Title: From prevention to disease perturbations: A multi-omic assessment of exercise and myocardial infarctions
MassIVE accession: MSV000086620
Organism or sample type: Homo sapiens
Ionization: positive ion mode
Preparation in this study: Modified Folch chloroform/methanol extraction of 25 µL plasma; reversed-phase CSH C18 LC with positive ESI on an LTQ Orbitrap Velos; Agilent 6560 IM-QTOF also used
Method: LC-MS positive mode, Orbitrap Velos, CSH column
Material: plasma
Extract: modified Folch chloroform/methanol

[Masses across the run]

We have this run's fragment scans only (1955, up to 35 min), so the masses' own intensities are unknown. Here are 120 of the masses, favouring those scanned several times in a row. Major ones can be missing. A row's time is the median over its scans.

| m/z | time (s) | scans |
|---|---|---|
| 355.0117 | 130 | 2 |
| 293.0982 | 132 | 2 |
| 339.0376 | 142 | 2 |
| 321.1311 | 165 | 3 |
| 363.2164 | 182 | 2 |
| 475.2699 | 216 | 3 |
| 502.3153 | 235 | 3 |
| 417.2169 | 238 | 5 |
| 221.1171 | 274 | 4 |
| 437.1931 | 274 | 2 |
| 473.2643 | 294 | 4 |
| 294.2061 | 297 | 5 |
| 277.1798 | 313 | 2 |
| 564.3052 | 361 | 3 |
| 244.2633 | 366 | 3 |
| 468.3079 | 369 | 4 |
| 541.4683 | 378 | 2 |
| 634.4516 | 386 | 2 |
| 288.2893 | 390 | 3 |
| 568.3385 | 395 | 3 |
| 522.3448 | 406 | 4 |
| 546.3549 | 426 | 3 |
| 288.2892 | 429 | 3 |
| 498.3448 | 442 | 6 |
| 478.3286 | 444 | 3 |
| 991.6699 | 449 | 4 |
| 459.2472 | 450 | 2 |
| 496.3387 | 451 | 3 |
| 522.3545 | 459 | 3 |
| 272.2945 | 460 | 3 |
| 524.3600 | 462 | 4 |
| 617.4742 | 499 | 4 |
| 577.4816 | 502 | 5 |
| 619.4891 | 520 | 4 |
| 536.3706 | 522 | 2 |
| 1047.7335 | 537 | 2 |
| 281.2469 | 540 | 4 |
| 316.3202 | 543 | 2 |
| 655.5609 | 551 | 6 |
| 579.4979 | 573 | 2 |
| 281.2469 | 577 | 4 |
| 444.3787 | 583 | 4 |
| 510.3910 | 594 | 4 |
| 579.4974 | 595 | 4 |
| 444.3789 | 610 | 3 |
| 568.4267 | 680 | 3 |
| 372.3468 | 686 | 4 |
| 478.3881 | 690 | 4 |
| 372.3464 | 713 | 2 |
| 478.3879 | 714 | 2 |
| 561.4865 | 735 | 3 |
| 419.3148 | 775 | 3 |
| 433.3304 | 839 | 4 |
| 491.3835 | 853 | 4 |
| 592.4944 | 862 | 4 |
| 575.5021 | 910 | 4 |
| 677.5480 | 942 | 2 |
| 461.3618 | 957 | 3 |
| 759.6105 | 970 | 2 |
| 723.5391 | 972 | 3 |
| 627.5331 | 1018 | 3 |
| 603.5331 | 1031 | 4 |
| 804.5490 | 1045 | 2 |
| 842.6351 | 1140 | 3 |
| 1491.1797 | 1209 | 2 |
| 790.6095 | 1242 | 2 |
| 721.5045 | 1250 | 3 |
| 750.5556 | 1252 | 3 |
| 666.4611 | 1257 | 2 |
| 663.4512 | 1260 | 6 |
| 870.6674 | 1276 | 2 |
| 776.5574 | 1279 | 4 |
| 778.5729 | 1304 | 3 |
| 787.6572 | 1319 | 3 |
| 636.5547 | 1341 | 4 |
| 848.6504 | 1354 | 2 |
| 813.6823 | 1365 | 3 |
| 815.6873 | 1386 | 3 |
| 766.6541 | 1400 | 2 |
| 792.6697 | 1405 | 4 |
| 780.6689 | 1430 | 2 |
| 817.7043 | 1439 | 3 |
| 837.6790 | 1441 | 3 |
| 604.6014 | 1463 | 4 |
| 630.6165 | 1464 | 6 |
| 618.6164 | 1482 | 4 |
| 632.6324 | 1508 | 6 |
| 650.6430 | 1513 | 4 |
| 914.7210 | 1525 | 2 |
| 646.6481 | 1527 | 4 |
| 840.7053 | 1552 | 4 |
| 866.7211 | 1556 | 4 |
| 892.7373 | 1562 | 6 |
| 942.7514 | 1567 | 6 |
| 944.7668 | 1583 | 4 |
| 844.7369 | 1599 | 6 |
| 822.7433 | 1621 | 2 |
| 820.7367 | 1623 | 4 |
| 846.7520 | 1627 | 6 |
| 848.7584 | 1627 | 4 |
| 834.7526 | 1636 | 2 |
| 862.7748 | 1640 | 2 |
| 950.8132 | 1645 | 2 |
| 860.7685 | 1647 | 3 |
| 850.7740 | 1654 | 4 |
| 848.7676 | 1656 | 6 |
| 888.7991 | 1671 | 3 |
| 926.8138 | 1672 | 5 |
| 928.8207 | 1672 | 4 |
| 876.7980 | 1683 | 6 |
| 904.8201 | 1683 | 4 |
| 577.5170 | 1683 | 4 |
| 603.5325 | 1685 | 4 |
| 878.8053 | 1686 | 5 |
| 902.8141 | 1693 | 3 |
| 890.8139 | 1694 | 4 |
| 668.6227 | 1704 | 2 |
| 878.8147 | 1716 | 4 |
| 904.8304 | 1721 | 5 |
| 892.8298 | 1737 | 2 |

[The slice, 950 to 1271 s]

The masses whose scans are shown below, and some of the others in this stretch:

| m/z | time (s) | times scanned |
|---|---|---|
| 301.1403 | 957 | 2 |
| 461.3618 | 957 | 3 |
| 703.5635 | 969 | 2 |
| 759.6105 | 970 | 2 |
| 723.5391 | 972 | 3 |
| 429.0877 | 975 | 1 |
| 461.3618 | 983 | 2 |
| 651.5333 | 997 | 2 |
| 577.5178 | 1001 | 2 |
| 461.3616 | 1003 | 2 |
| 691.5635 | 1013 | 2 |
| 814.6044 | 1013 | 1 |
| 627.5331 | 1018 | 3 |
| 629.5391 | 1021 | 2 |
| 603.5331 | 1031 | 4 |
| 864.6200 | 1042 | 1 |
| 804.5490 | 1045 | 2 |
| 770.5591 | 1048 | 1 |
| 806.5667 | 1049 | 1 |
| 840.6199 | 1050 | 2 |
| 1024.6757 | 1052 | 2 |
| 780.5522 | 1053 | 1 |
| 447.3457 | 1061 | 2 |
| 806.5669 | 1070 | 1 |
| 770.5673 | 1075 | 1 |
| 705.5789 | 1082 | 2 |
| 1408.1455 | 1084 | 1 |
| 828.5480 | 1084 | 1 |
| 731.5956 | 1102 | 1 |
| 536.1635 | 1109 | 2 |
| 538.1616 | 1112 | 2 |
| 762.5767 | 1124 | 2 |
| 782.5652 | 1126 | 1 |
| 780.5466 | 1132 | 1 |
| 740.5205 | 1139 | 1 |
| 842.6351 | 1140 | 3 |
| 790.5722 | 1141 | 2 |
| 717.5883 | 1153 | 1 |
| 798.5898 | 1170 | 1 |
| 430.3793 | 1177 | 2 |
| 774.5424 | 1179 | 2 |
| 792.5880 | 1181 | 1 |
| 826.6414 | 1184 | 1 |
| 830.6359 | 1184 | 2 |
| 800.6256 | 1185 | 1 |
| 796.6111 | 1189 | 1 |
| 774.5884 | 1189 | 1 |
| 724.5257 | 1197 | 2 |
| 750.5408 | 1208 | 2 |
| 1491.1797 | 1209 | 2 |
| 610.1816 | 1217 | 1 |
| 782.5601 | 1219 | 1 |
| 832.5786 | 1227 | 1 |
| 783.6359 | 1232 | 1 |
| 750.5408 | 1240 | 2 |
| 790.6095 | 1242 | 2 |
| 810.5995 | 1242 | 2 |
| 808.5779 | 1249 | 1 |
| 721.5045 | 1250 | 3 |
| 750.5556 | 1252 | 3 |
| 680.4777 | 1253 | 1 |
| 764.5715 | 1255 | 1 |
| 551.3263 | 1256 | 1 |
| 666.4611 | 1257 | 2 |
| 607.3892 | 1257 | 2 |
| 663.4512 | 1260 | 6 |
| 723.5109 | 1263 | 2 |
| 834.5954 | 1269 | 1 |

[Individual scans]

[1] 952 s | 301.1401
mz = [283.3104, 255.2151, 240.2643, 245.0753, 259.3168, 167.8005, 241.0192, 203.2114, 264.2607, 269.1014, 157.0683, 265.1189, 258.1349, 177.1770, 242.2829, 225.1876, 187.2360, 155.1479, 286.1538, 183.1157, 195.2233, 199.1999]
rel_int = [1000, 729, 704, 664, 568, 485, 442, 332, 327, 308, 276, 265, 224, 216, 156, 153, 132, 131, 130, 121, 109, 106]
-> Tentative composition C16H22NaO4+.

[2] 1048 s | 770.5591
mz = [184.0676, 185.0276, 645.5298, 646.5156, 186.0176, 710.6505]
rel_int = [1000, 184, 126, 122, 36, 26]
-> Tentative composition C43H79NO8P+. The selected precursor is its M+2 isotope peak.

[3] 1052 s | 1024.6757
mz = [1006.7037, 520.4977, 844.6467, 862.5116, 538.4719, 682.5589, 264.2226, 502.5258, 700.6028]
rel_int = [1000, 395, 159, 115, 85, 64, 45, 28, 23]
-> Tentative composition C52H98NO18+. A better scan would help confirm this. Much of the strong signal is not assigned to this ion.

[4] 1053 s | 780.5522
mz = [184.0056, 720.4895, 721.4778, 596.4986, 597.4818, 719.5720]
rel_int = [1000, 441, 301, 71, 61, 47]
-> Tentative composition C44H79NO8P+. A better scan would help confirm this.

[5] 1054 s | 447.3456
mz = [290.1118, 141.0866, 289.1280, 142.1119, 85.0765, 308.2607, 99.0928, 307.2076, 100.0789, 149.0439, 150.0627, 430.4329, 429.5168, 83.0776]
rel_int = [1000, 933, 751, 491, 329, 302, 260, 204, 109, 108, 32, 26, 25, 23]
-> Tentative composition C28H47O4+. A better scan would help confirm this. Much of the strong signal is not assigned to this ion.

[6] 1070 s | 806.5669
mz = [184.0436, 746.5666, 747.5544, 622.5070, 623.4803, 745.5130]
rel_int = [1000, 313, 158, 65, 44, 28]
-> Ion C46H81NO8P+, likely [M+H]+ of C46H80NO8P; structure open. Estimated probability 0.74. Class: Glycerophospholipids.
Peak assignments:
  747.5544 C44H78NO6P+•

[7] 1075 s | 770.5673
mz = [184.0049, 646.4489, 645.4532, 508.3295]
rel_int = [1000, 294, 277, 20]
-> Tentative composition C43H81NO8P+. A better scan would help confirm this. Much of the strong signal is not assigned to this ion.

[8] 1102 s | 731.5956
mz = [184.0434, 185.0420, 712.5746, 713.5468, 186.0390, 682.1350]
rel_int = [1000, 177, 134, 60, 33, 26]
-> Tentatively the lipid SM 36:2;O2 (C41H81N2O6P, [M+H]+). The selected precursor is its M+2 isotope peak. Estimated probability 0.64.

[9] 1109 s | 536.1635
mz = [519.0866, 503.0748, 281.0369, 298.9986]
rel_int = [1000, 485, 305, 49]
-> Reads as siloxane background ion. A better scan would help confirm this. Estimated probability 0.93.

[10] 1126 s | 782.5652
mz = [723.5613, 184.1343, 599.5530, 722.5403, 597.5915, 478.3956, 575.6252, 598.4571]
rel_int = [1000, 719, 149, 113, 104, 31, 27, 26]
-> Tentative composition C42H82NNaO8P+.

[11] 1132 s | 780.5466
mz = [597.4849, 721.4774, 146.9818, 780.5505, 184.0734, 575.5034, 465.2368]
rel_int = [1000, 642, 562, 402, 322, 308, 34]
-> Ion C42H80NNaO8P+, likely [M+Na]+ of C42H80NO8P; structure open. Estimated probability 0.82. Class: Glycerophospholipids.
Peak assignments:
  146.9818 C2H5NaO4P+
  575.5034 C37H67O4+
  721.4774 C39H71NaO8P+ (C3H9N lost)
  780.5505 C42H80NNaO8P+ precursor

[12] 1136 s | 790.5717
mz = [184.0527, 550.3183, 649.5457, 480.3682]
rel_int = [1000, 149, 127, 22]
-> Tentative composition C46H81NO7P+.

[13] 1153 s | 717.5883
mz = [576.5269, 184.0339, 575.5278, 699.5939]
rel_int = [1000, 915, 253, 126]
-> Tentative composition C40H82N2O6P+. A better scan would help confirm this. Estimated probability 0.82.
Peak assignments:
  575.5278 C33H72N2O3P+

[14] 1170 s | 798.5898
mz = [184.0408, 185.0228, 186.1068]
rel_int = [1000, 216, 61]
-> Tentative composition C45H83NO8P+. The selected precursor is its M+2 isotope peak.

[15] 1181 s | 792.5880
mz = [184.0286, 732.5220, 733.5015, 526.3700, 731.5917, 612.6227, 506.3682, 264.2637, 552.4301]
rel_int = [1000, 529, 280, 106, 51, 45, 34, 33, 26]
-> Tentative composition C46H83NO7P+. Estimated probability 0.64.
Peak assignments:
  184.0286 C8H9O3P+•

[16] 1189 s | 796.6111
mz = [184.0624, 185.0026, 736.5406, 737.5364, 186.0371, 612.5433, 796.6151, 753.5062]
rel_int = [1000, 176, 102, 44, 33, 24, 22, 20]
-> Tentative composition C46H85NO7P+. The selected precursor is its M+2 isotope peak.

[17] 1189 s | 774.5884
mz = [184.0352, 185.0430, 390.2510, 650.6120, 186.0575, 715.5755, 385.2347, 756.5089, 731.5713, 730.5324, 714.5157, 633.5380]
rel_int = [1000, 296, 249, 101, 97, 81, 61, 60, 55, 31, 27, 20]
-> Tentative composition C46H80NO8+. A better scan would help confirm this.

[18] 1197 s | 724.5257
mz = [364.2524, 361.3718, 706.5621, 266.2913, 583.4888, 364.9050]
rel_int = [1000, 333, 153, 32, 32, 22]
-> Likely the lipid PE 36:3 (C41H76NO8P, [M+H-H2O]+). Estimated probability 0.80.

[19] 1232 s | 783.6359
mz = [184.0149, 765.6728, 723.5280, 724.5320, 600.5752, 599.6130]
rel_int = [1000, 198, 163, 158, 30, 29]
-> Ion C45H88N2O6P+, likely [M+H]+ of C45H87N2O6P; structure open. Estimated probability 0.91. Class: Sphingolipids. A better scan would help confirm this.
Peak assignments:
  184.0149 C7H7NO3P+

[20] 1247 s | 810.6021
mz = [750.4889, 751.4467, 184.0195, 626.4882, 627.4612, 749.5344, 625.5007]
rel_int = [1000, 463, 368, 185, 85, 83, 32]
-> Tentative composition C46H85NO8P+. Much of the strong signal is not assigned to this ion.

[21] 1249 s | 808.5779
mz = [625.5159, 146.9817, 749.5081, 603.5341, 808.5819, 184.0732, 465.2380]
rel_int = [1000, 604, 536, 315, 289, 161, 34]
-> Tentative composition C44H84NNaO8P+. Estimated probability 0.64. Class: Glycerophospholipids.
Peak assignments:
  146.9817 C2H5NaO4P+
  749.5081 C41H75NaO8P+ (C3H9N lost)
  808.5819 C44H84NNaO8P+ precursor

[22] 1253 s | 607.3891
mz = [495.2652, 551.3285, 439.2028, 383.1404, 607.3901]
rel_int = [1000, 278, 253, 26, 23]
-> Ion C38H56O4P+, likely [M+H]+ of C38H55O4P; structure open. Estimated probability 0.88. Class: Organic phosphoric acids and derivatives.
Candidates for C38H55O4P [M+H]+, with the chance of each:
  CC(C)(C)c1ccc(OP(=O)(Oc2ccc(C(C)(C)C)cc2C(C)(C)C)Oc2ccc(C(C)(C)C)cc2C(C)(C)C)cc1 (in silico), p=0.16
  (2-tert-butylphenyl) bis(2,4-ditert-butylphenyl) phosphate, CC(C)(C)c1ccc(OP(=O)(Oc2ccccc2C(C)(C)C)Oc2ccc(C(C)(C)C)cc2C(C)(C)C)c(C(C)(C)C)c1, p=0.04
  not listed, p=0.80
Peak assignments:
  439.2028 C26H32O4P+
  495.2652 C30H40O4P+
  551.3285 C34H48O4P+ (C4H8 lost)
  607.3901 C38H56O4P+ precursor

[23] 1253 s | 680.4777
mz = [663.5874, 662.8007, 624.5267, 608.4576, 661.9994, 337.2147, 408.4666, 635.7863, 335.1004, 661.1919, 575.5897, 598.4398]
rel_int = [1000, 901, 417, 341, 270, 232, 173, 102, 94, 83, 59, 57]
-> Tentative composition C42H67NO4P+. This ion alone may not settle the call. Much of the strong signal is not assigned to this ion.

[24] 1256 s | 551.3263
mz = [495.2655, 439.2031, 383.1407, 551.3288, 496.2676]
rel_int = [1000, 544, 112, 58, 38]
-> Tentatively bis(2,4-ditert-butylphenyl) phenyl phosphate, CC(C)(C)c1ccc(OP(=O)(Oc2ccccc2)Oc2ccc(C(C)(C)C)cc2C(C)(C)C)c(C(C)(C)C)c1 or a related isomer (C34H47O4P, [M+H]+). Estimated probability 0.52. Class: Organic phosphoric acids and derivatives.
Candidates for C34H47O4P [M+H]+, with the chance of each:
  bis(2,4-ditert-butylphenyl) phenyl phosphate, CC(C)(C)c1ccc(OP(=O)(Oc2ccccc2)Oc2ccc(C(C)(C)C)cc2C(C)(C)C)c(C(C)(C)C)c1, p=0.33
  not listed, p=0.67
Peak assignments:
  383.1407 C22H24O4P+
  439.2031 C26H32O4P+
  495.2655 C30H40O4P+ (C4H8 lost)
  551.3288 C34H48O4P+ precursor

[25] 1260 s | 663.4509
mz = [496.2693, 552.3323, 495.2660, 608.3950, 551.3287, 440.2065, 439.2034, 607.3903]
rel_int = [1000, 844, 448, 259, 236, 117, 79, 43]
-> Likely Tris(2,4-di-tert-butylphenyl)phosphate, CC(C)(C)c1ccc(OP(=O)(Oc2ccc(C(C)(C)C)cc2C(C)(C)C)Oc2ccc(C(C)(C)C)cc2C(C)(C)C)c(C(C)(C)C)c1 (C42H63O4P, [M+H]+).

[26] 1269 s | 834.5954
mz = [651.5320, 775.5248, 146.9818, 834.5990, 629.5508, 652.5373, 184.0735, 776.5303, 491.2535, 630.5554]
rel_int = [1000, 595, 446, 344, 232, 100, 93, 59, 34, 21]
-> Tentative composition C46H86NNaO8P+. Estimated probability 0.59. Class: Glycerophospholipids.
Peak assignments:
  146.9818 C2H5NaO4P+
  629.5508 C41H73O4+
  775.5248 C43H77NaO8P+ (C3H9N lost)
  834.5990 C46H86NNaO8P+ precursor

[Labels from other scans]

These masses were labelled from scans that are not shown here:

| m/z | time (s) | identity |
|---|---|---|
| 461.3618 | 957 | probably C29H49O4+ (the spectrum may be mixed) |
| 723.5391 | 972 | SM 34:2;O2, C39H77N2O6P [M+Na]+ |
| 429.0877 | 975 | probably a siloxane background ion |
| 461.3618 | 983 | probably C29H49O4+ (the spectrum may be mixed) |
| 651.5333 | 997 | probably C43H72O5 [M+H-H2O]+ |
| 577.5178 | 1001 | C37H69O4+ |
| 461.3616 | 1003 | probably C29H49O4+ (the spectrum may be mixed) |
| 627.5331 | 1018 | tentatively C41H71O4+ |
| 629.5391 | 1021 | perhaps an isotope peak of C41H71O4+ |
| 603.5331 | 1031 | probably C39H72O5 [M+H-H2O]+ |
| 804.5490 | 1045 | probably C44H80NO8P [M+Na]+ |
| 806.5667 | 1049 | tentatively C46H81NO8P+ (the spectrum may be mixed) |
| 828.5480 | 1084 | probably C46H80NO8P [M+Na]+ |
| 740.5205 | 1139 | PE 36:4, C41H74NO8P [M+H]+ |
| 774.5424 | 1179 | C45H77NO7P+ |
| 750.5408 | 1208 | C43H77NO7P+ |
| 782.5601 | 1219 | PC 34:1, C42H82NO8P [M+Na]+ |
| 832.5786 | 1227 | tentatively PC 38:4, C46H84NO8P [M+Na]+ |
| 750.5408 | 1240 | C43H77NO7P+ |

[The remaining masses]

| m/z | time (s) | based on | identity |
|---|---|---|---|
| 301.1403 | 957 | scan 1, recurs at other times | tentatively C16H22NaO4+ (perhaps background, or a peak's tail) |
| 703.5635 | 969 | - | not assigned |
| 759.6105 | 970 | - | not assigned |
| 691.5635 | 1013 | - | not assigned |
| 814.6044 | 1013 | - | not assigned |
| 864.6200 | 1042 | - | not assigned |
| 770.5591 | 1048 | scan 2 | perhaps an isotope peak of C43H79NO8P+ |
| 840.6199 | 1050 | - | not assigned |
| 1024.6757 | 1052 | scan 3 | tentatively C52H98NO18+ (the spectrum may be mixed) |
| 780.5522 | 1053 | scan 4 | tentatively C44H79NO8P+ |
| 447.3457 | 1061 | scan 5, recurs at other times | tentatively C28H47O4+ (the spectrum may be mixed) (perhaps background, or a peak's tail) |
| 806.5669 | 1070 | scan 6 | probably C46H80NO8P [M+H]+ |
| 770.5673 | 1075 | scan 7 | tentatively C43H81NO8P+ (the spectrum may be mixed) |
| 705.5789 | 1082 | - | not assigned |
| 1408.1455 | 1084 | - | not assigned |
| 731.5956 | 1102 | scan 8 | perhaps an isotope peak of C41H82N2O6P+ |
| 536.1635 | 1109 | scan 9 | probably a siloxane background ion |
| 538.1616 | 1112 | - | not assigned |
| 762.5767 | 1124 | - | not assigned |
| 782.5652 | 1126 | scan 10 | tentatively C42H82NNaO8P+ |
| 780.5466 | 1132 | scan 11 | probably C42H80NO8P [M+Na]+ |
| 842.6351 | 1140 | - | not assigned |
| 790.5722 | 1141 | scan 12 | tentatively C46H81NO7P+ |
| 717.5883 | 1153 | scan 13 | tentatively C40H82N2O6P+ |
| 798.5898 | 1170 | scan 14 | perhaps an isotope peak of C45H83NO8P+ |
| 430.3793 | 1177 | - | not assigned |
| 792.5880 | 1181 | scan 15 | tentatively C46H83NO7P+ |
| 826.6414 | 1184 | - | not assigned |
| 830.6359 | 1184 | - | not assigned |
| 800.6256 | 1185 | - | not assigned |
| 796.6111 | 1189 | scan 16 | perhaps an isotope peak of C46H85NO7P+ |
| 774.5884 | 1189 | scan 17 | tentatively C46H80NO8+ |
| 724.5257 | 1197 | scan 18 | likely PE 36:3, C41H76NO8P [M+H-H2O]+ |
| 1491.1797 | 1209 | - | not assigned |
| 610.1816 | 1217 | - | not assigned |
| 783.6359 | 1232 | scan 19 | probably C45H87N2O6P [M+H]+ |
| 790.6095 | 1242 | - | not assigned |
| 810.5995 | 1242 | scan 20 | tentatively C46H85NO8P+ (the spectrum may be mixed) |
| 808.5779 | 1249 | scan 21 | tentatively C44H84NNaO8P+ |
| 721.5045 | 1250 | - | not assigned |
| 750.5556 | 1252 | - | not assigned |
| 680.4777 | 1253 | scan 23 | tentatively C42H67NO4P+ (the spectrum may be mixed) |
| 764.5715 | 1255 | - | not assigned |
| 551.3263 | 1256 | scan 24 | tentatively bis(2,4-ditert-butylphenyl) phenyl phosphate or an isomer, C34H47O4P [M+H]+, usually a lab contaminant |
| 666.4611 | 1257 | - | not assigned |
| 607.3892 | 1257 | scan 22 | probably C38H55O4P [M+H]+ |
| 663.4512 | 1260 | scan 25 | likely Tris(2,4-di-tert-butylphenyl)phosphate, C42H63O4P [M+H]+, usually a lab contaminant |
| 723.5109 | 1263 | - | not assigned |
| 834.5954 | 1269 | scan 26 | tentatively C46H86NNaO8P+ |